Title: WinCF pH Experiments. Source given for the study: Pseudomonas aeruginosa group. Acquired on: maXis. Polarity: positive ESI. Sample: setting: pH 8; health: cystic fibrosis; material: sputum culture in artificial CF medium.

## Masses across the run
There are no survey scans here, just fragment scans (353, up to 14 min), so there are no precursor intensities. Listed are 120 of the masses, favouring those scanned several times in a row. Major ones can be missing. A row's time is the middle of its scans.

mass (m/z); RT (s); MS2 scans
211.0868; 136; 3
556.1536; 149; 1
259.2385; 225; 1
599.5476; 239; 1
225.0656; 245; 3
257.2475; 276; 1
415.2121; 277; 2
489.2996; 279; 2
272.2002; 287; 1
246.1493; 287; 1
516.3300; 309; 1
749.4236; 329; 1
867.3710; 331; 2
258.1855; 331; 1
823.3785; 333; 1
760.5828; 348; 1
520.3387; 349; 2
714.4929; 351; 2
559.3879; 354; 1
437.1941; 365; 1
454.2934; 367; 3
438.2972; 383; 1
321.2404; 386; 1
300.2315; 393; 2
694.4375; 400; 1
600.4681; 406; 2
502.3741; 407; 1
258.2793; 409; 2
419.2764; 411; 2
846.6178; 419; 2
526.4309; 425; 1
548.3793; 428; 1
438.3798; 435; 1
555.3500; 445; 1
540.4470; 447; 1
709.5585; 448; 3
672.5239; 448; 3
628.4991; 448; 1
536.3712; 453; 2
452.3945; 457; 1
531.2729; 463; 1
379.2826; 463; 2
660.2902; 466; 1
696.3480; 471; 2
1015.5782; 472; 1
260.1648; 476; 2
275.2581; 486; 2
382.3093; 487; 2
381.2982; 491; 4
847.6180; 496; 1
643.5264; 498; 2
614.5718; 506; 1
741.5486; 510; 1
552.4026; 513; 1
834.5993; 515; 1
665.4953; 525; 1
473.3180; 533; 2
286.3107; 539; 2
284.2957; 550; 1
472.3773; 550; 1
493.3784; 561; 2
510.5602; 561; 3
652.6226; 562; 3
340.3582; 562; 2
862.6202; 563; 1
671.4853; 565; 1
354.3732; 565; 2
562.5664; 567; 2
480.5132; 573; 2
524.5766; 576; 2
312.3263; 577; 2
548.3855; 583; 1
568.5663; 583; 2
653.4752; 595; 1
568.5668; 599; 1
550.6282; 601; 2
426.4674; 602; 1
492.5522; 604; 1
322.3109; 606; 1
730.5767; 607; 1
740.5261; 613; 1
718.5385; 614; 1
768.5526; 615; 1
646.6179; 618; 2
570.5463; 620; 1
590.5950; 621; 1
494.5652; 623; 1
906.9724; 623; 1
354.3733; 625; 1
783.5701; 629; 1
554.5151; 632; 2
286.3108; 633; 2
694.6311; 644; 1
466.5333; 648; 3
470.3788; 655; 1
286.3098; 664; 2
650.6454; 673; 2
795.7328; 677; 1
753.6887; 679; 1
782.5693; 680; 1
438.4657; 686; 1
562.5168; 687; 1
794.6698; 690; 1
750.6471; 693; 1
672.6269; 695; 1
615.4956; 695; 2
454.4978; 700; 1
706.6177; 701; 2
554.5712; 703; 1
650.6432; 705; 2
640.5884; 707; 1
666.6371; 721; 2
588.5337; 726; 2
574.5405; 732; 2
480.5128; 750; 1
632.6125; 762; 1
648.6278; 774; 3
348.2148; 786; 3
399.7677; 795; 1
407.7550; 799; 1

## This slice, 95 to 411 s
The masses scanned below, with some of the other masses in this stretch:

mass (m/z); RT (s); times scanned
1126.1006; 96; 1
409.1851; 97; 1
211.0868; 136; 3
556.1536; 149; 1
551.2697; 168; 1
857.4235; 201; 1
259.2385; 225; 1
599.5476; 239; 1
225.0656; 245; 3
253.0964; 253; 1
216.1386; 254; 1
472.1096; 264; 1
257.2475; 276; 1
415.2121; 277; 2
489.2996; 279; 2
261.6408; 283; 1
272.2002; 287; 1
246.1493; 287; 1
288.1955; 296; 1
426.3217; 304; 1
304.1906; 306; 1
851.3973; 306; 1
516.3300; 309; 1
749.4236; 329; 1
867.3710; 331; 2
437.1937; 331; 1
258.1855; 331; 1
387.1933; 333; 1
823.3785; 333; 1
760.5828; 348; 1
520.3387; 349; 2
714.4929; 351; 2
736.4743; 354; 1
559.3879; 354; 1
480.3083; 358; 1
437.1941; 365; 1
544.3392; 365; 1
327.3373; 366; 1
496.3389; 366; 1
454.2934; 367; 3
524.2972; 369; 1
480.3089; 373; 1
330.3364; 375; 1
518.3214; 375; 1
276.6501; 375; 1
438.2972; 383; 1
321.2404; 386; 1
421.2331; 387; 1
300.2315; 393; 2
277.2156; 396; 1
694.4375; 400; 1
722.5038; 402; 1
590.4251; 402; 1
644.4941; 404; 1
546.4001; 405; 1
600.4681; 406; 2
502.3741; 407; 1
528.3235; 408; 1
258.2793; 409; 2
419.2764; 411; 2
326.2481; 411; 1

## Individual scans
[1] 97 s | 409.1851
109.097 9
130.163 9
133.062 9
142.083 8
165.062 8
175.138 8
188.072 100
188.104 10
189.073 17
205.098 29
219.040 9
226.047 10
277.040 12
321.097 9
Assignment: The ion is C22H25N4O4+. This scan alone may not settle the call.

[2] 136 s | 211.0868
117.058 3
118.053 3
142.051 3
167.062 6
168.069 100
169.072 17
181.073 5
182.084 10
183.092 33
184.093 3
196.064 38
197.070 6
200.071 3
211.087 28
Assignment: Neutral formula C13H10N2O ([M+H]+); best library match Pyocyanin, SMILES c12ccccc1n(C)c1cccc(=O)c-1n2.
Peak assignments:
168.069 C11H8N2+•
182.084 C12H10N2+•
183.092 C12H11N2+ (CO lost)
196.064 C12H8N2O+•
197.070 C12H9N2O+ (CH2 lost)
211.087 C13H11N2O+ precursor

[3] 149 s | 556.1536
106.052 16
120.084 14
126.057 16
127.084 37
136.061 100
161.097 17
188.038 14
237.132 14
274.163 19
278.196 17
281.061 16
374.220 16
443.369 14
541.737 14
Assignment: Best ion formula, uncertain: C20H27N7O10P+. This scan alone may not settle the call.
Peak assignments:
161.097 C11H13O+
237.132 C10H21O6+
278.196 C14H24N5O+
Possible structures for C20H26N7O10P [M+H]+ (probability):
0.24 Cc1cn(C2CC(OP(=O)(O)OCC3OC(n4cnc5c(N)ncnc54)CC3O)C(CO)O2)c(=O)[nH]c1=O
0.04 Cc1cn(C2CC(O)C(COP(=O)(O)OCC3OC(n4cnc5c(N)ncnc54)CC3O)O2)c(=O)[nH]c1=O
0.03 Cc1cn(C2CC(O)C(COP(=O)(O)OC3CC(n4cnc5c(N)ncnc54)OC3CO)O2)c(=O)[nH]c1=O
0.69 not listed

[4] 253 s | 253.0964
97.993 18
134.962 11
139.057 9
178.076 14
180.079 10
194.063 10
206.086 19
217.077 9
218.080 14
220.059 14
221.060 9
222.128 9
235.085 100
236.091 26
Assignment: Neutral losses: H2O to 235.085. Formula candidates: C7H17N4O4S+, score 0.21. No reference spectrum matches.

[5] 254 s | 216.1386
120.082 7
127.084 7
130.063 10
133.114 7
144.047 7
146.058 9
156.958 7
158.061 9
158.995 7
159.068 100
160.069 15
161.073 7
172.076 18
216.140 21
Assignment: Likely formula C14H17NO ([M+H]+, ion C14H18NO+).
Peak assignments:
159.068 C10H9NO+•
172.076 C11H10NO+ (C3H8 lost)
216.140 C14H18NO+ precursor
Possible structures for C14H17NO [M+H]+ (probability):
0.14 Pseudane V, CCCCCc1cc(=O)c2ccccc2[nH]1
0.04 2-isopentylquinoline-4-one, CC(C)CCc1cc(=O)c2ccccc2[nH]1
0.82 not listed

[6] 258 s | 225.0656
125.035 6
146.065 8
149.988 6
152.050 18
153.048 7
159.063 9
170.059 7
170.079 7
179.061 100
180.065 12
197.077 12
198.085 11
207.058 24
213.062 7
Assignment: [M+H]+ of C13H8N2O2; best candidate, uncertain: phenazine-1-carboxylic acid, O=C(O)c1cccc2nc3ccccc3nc12.
Peak assignments:
125.035 C5H5N2O2+
152.050 C11H6N+ (C2H3NO2 lost)
170.059 C11H8NO+ (C2HNO lost)
179.061 C12H7N2+ (CH2O2 lost)
Possible structures for C13H8N2O2 [M+H]+ (probability):
0.57 phenazine-1-carboxylic acid, O=C(O)c1cccc2nc3ccccc3nc12
0.06 phenazine-2-carboxylic acid, O=C(O)c1ccc2nc3ccccc3nc2c1
0.37 not listed

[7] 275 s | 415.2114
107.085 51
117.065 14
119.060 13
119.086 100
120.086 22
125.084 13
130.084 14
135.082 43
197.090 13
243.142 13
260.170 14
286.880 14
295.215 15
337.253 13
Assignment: Best ion formula, uncertain: C24H31O6+. This scan alone may not settle the call. Much of the strong signal is not assigned to this ion.

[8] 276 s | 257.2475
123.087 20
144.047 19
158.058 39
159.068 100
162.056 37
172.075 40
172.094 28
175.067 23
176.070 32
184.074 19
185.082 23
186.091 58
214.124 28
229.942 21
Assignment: Best ion formula, uncertain: C16H33O2+. Much of the strong signal is not assigned to this ion.

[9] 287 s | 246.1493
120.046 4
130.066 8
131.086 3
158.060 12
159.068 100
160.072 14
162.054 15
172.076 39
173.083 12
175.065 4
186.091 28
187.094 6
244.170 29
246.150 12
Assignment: Likely formula C15H19NO2 ([M+H]+, ion C15H20NO2+). Class: Quinolines and derivatives.
Peak assignments:
130.066 C9H8N+
158.060 C10H8NO+ (C5H12O lost)
159.068 C10H9NO+•
162.054 C9H8NO2+ (C6H12 lost)
172.076 C11H10NO+ (C4H10O lost)
173.083 C11H11NO+•
186.091 C12H12NO+ (C3H8O lost)
246.150 C15H20NO2+ precursor
Possible structures for C15H19NO2 [M+H]+ (probability):
0.46 2-hexyl-1-hydroxyquinolin-4-one, CCCCCCc1cc(=O)c2ccccc2n1O
0.04 1-hydroxy-2-methyl-3-pentylquinolin-4-one, CCCCCc1c(C)n(O)c2ccccc2c1=O
0.50 not listed

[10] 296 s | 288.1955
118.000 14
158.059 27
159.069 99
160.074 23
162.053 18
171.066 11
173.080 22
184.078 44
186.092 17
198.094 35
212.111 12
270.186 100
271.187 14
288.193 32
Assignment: The ion is C18H26NO2+.

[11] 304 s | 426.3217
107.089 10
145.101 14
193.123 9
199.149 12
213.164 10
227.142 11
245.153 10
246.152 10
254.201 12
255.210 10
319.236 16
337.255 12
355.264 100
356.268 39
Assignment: Likely cholic acid, CC(CCC(=O)O)C1CCC2C3C(O)CC4CC(O)CCC4(C)C3CC(O)C12C or a close isomer (C24H40O5, [M+NH4]+). Class: Steroids and steroid derivatives.
Peak assignments:
145.101 C11H13+
193.123 C12H17O2+
199.149 C15H19+
213.164 C16H21+
227.142 C16H19O+
355.264 C24H35O2+
Possible structures for C24H40O5 [M+NH4]+ (probability):
0.25 cholic acid, CC(CCC(=O)O)C1CCC2C3C(O)CC4CC(O)CCC4(C)C3CC(O)C12C
0.15 Muricholic acid, CC(CCC(=O)O)C1CCC2C3C(O)C(O)C4CC(O)CCC4(C)C3CCC12C
0.09 1,3,12-Trihydroxycholan-24-oic acid, CC(CCC(=O)O)C1CCC2C3CCC4CC(O)CC(O)C4(C)C3CC(O)C12C
0.05 avicholic acid, CC(CCC(=O)O)C1C(O)CC2C3C(O)CC4CC(O)CCC4(C)C3CCC21C
0.04 CC(CCC(=O)O)C1CCC2C3C(O)CC4CCC(O)CC4(C)C3CC(O)C12C
0.42 not listed

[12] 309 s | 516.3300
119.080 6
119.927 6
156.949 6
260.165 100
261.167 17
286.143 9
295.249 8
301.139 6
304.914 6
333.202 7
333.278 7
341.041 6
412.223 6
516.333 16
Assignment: Best ion formula, uncertain: C28H47NNaO6+.
Peak assignments:
260.165 C16H22NO2+
286.143 C15H21NNaO3+
301.139 C16H22NaO4+
333.202 C18H30NaO4+
516.333 C28H47NNaO6+ precursor

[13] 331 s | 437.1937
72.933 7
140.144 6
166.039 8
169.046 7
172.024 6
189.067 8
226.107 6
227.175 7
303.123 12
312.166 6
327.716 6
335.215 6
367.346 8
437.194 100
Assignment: Best ion formula, uncertain: C24H30NaO6+. This scan alone may not settle the call.

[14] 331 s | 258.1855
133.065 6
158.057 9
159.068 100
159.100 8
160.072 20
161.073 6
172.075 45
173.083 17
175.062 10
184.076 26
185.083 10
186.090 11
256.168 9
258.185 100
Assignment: [M+H]+ of C17H23NO; best candidate, uncertain: 2-n-octyl-4-hydroxyquinoline, CCCCCCCCc1cc(=O)c2ccccc2[nH]1.
Peak assignments:
133.065 C9H9O+
159.068 C10H9NO+•
172.075 C11H10NO+ (C6H14 lost)
173.083 C11H11NO+•
186.090 C12H12NO+ (C5H12 lost)
258.185 C17H24NO+ precursor
Possible structures for C17H23NO [M+H]+ (probability):
0.60 2-n-octyl-4-hydroxyquinoline, CCCCCCCCc1cc(=O)c2ccccc2[nH]1
0.05 2-(6-methylheptyl)-1H-quinolin-4-one, CC(C)CCCCCc1cc(=O)c2ccccc2[nH]1
0.04 2-(4-methylheptyl)-1H-quinolin-4-one, CCCC(C)CCCc1cc(=O)c2ccccc2[nH]1
0.31 not listed

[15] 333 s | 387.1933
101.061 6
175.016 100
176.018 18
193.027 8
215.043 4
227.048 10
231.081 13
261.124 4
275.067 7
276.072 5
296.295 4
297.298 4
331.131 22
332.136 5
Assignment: Best ion formula, uncertain: C21H27N2O5+. This scan alone may not settle the call.

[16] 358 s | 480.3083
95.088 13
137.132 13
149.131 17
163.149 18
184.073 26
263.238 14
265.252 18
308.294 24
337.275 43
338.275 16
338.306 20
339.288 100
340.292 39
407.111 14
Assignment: Best ion formula, uncertain: C23H47NO7P+.
Peak assignments:
137.132 C10H17+
184.073 C5H15NO4P+
263.238 C18H31O+
265.252 C18H33O+
308.294 C20H38NO+
337.275 C21H37O3+
338.306 C21H40NO2+
339.288 C21H39O3+

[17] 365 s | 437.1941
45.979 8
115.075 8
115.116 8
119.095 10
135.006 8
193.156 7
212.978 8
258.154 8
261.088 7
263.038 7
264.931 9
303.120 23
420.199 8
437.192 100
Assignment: Best ion formula, uncertain: C24H30NaO6+. This scan alone may not settle the call.

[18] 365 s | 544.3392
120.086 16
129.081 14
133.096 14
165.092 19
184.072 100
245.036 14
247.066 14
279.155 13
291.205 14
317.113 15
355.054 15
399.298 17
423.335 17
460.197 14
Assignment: Likely formula C28H50NO7P ([M+H]+, ion C28H51NO7P+).

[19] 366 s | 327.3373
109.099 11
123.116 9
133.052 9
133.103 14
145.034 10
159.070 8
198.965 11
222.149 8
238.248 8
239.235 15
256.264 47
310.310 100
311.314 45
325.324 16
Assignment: Likely formula C20H42N2O ([M+H]+, ion C20H43N2O+).
Peak assignments:
123.116 C9H15+
239.235 C16H31O+ (C4H12N2 lost)
256.264 C16H34NO+ (C4H9N lost)
310.310 C20H40NO+ (NH3 lost)
Possible structures for C20H42N2O [M+H]+ (probability):
0.15 palmitoylputrescine, CCCCCCCCCCCCCCCC(=O)NCCCCN
0.07 N-(2-aminoethyl)octadecanamide, CCCCCCCCCCCCCCCCCC(=O)NCCN
0.78 not listed

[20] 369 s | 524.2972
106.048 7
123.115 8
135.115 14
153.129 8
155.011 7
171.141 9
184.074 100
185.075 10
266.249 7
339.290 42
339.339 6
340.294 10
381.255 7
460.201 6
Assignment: Probably LPS 18:1, C24H46NO9P, as [M+H]+.
Peak assignments:
184.074 C5H15NO4P+
266.249 C17H32NO+
339.290 C21H39O3+
381.255 C22H38O3P+

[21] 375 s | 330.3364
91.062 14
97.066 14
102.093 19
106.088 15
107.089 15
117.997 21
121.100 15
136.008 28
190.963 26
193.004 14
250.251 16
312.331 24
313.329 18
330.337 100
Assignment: Best ion formula, uncertain: C20H44NO2+. This scan alone may not settle the call. Much of the strong signal is not assigned to this ion.

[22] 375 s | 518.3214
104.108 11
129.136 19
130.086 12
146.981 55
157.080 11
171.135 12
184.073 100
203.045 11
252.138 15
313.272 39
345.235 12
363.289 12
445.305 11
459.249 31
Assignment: Best ion formula, uncertain: C24H50NNaO7P+.
Peak assignments:
104.108 C5H14NO+
130.086 C6H12NO2+
146.981 C2H5NaO4P+
313.272 C19H37O3+
459.249 C21H41NaO7P+ (C3H9N lost)

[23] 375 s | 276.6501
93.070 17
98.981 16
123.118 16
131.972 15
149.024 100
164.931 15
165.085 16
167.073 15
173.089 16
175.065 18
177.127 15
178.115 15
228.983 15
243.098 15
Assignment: Formula: undetermined. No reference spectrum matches.

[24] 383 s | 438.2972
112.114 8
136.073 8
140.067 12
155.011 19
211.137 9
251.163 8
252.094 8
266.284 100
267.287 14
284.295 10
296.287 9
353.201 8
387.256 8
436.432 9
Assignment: Best ion formula, uncertain: C21H45NO6P+.
Peak assignments:
155.011 C3H8O5P+
266.284 C18H36N+
284.295 C18H38NO+

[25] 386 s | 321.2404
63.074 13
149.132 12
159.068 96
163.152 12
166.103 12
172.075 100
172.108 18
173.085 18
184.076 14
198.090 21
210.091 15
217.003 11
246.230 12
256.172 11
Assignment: Best ion formula, uncertain: C20H33O3+. This spectrum alone may not be enough to confirm it. Much of the strong signal is not assigned to this ion.

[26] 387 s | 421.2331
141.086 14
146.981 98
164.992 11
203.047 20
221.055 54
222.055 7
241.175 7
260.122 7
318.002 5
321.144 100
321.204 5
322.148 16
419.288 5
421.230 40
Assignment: Likely formula C18H39O7P ([M+Na]+, ion C18H39NaO7P+).
Peak assignments:
146.981 C2H5NaO4P+
164.992 C2H7NaO5P+
221.055 C6H15NaO5P+
321.144 C12H27NaO6P+
421.230 C18H39NaO7P+ precursor
Possible structures for C18H39O7P [M+Na]+ (probability):
0.16 Tri(butoxyethyl)phosphate, CCCCOCCOP(=O)(OCCOCCCC)OCCOCCCC
0.84 not listed

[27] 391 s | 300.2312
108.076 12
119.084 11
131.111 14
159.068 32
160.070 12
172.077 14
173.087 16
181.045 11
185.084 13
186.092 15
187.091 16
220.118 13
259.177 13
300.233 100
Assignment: Best ion formula, uncertain: C20H30NO+. This scan alone may not settle the call.

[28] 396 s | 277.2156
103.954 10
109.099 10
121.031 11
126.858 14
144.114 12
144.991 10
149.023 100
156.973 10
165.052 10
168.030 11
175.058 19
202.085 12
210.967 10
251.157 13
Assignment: Best ion formula, uncertain: C18H29O2+. Much of the strong signal is not assigned to this ion.

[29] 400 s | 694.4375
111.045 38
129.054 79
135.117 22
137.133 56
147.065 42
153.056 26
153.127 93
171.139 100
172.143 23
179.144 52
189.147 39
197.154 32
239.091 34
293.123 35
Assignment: Best ion formula, uncertain: C34H64NO13+.
Peak assignments:
111.045 C6H7O2+
129.054 C6H9O3+
135.117 C10H15+
137.133 C10H17+
147.065 C6H11O4+
153.127 C10H17O+
171.139 C10H19O2+
179.144 C12H19O+
189.147 C10H21O3+
197.154 C12H21O2+
239.091 C12H15O5+
293.123 C12H21O8+
Possible structures for C34H60O13 [M+NH4]+ (probability):
0.10 CCCCCCC=CCC(CC(=O)O)OC(=O)CC(CCCCCCC)OC1OC(C)C(O)C(O)C1OC1OC(C)C(O)C(O)C1O
0.07 CCCCCCCCCC(=CC(=O)O)OC(=O)CC(CCCCCCC)OC1OC(C)C(O)C(O)C1OC1OC(C)C(O)C(O)C1O
0.06 CCCCCC=CCCC(CC(=O)OC(CCCCCCC)CC(=O)O)OC1OC(C)C(O)C(O)C1OC1OC(C)C(O)C(O)C1O
0.05 Ustilipid B, CCCCCCCCCCCCCCCC(=O)OC1C(OC(C)=O)C(COC(C)=O)OC(OCC(O)C(O)CO)C1OC(=O)CCC
0.05 Ustilipid E3, CCCCCCCCCCCCCCCC(=O)OC1C(OC(C)=O)C(COC(C)=O)OC(OCC(O)C(O)CO)C1OC(=O)C(C)C
0.67 not listed

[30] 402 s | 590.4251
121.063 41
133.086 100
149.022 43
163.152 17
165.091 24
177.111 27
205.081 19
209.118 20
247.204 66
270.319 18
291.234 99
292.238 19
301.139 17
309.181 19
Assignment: Best ion formula, uncertain: C31H60NO9+. This scan alone may not settle the call.

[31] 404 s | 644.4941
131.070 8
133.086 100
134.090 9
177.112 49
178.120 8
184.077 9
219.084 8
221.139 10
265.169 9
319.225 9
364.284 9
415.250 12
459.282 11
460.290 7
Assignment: [M+NH4]+ of C32H66O11; a weak lead is CCCCCCCCCCCCOCCOCCOCCOCCOCCOCCOCCOCCOCCOCCO or something close to it.
Peak assignments:
131.070 C6H11O3+
133.086 C6H13O3+
177.112 C8H17O4+
221.139 C10H21O5+
319.225 C20H31O3+
459.282 C20H43O11+

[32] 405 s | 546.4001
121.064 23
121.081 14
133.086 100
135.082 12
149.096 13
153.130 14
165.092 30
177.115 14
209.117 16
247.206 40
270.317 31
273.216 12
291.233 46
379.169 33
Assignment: Best ion formula, uncertain: C29H56NO8+. Class: Phenol ethers.
Peak assignments:
121.064 C8H9O+
149.096 C10H13O+
165.092 C10H13O2+
209.117 C12H17O3+
247.206 C17H27O+
270.317 C18H40N+
291.233 C19H31O2+

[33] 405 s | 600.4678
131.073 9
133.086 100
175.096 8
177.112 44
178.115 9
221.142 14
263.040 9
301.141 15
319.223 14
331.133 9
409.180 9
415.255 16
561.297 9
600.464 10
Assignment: [M+NH4]+ of C30H62O10; a weak lead is Polidocanol, CCCCCCCCCCCCOCCOCCOCCOCCOCCOCCOCCOCCOCCO or something close to it.
Peak assignments:
133.086 C6H13O3+
175.096 C8H15O4+
177.112 C8H17O4+
221.142 C13H19NO2+•
415.255 C18H39O10+
600.464 C30H66NO10+ precursor

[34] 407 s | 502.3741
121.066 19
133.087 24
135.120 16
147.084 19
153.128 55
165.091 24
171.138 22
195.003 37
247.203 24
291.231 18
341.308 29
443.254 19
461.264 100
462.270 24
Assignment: Best ion formula, uncertain: C27H52NO7+. This scan alone may not settle the call. Much of the strong signal is not assigned to this ion.

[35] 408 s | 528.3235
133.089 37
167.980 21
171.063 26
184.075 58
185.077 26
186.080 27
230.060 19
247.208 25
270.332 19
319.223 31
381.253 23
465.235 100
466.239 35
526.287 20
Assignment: Formula: undetermined. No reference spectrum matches.

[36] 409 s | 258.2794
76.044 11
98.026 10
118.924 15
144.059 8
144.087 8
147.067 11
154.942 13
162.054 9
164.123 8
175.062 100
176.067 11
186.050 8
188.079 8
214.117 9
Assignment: Best ion formula, uncertain: C16H36NO+. Much of the strong signal is not assigned to this ion.

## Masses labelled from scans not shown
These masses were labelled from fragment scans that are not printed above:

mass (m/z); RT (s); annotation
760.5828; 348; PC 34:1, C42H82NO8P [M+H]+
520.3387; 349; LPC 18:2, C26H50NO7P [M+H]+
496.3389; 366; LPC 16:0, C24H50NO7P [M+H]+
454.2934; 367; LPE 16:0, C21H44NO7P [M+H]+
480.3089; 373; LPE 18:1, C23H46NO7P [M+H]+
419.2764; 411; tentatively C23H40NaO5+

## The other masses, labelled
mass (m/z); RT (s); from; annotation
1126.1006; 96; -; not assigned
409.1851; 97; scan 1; probably C22H25N4O4+
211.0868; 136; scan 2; putatively Pyocyanin, C13H10N2O [M+H]+
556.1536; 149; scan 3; tentatively C20H27N7O10P+
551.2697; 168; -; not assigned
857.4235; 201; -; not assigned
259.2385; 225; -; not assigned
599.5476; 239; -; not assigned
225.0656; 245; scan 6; tentatively phenazine-1-carboxylic acid, C13H8N2O2 [M+H]+
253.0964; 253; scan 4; not assigned
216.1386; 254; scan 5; probably C14H17NO [M+H]+
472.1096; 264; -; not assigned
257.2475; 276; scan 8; tentatively C16H33O2+ (the spectrum may be mixed)
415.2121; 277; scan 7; tentatively C24H31O6+ (the spectrum may be mixed)
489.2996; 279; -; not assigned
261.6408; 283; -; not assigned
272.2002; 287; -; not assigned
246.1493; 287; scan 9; probably C15H19NO2 [M+H]+
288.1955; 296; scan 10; probably C18H26NO2+
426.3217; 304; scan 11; likely cholic acid or an isomer, C24H40O5 [M+NH4]+
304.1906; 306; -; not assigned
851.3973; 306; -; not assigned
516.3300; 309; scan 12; tentatively C28H47NNaO6+
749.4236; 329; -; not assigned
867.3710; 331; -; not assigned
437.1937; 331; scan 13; tentatively C24H30NaO6+
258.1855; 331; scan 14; tentatively 2-n-octyl-4-hydroxyquinoline, C17H23NO [M+H]+
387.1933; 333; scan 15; tentatively C21H27N2O5+
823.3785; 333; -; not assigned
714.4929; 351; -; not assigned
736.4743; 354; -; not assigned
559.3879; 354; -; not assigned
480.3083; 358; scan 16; tentatively C23H47NO7P+
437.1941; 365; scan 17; tentatively C24H30NaO6+
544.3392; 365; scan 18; probably C28H50NO7P [M+H]+
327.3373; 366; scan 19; probably C20H42N2O [M+H]+
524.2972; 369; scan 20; likely LPS 18:1, C24H46NO9P [M+H]+
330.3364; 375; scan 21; tentatively C20H44NO2+ (the spectrum may be mixed)
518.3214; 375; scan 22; tentatively C24H50NNaO7P+
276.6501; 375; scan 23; not assigned
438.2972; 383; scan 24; tentatively C21H45NO6P+
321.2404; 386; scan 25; tentatively C20H33O3+ (the spectrum may be mixed)
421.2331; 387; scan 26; probably C18H39O7P [M+Na]+
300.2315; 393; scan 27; tentatively C20H30NO+
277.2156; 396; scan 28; tentatively C18H29O2+ (the spectrum may be mixed)
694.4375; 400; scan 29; tentatively C34H64NO13+
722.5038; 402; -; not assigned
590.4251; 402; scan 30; tentatively C31H60NO9+
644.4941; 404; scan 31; tentatively CCCCCCCCCCCCOCCOCCOCCOCCOCCOCCOCCOCCOCCOCCO or an isomer, C32H66O11 [M+NH4]+, usually a lab contaminant
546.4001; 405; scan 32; tentatively C29H56NO8+
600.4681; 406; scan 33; tentatively Polidocanol or an isomer, C30H62O10 [M+NH4]+, usually a lab contaminant
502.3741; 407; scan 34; tentatively C27H52NO7+ (the spectrum may be mixed)
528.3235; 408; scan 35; not assigned
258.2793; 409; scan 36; tentatively C16H36NO+ (the spectrum may be mixed)
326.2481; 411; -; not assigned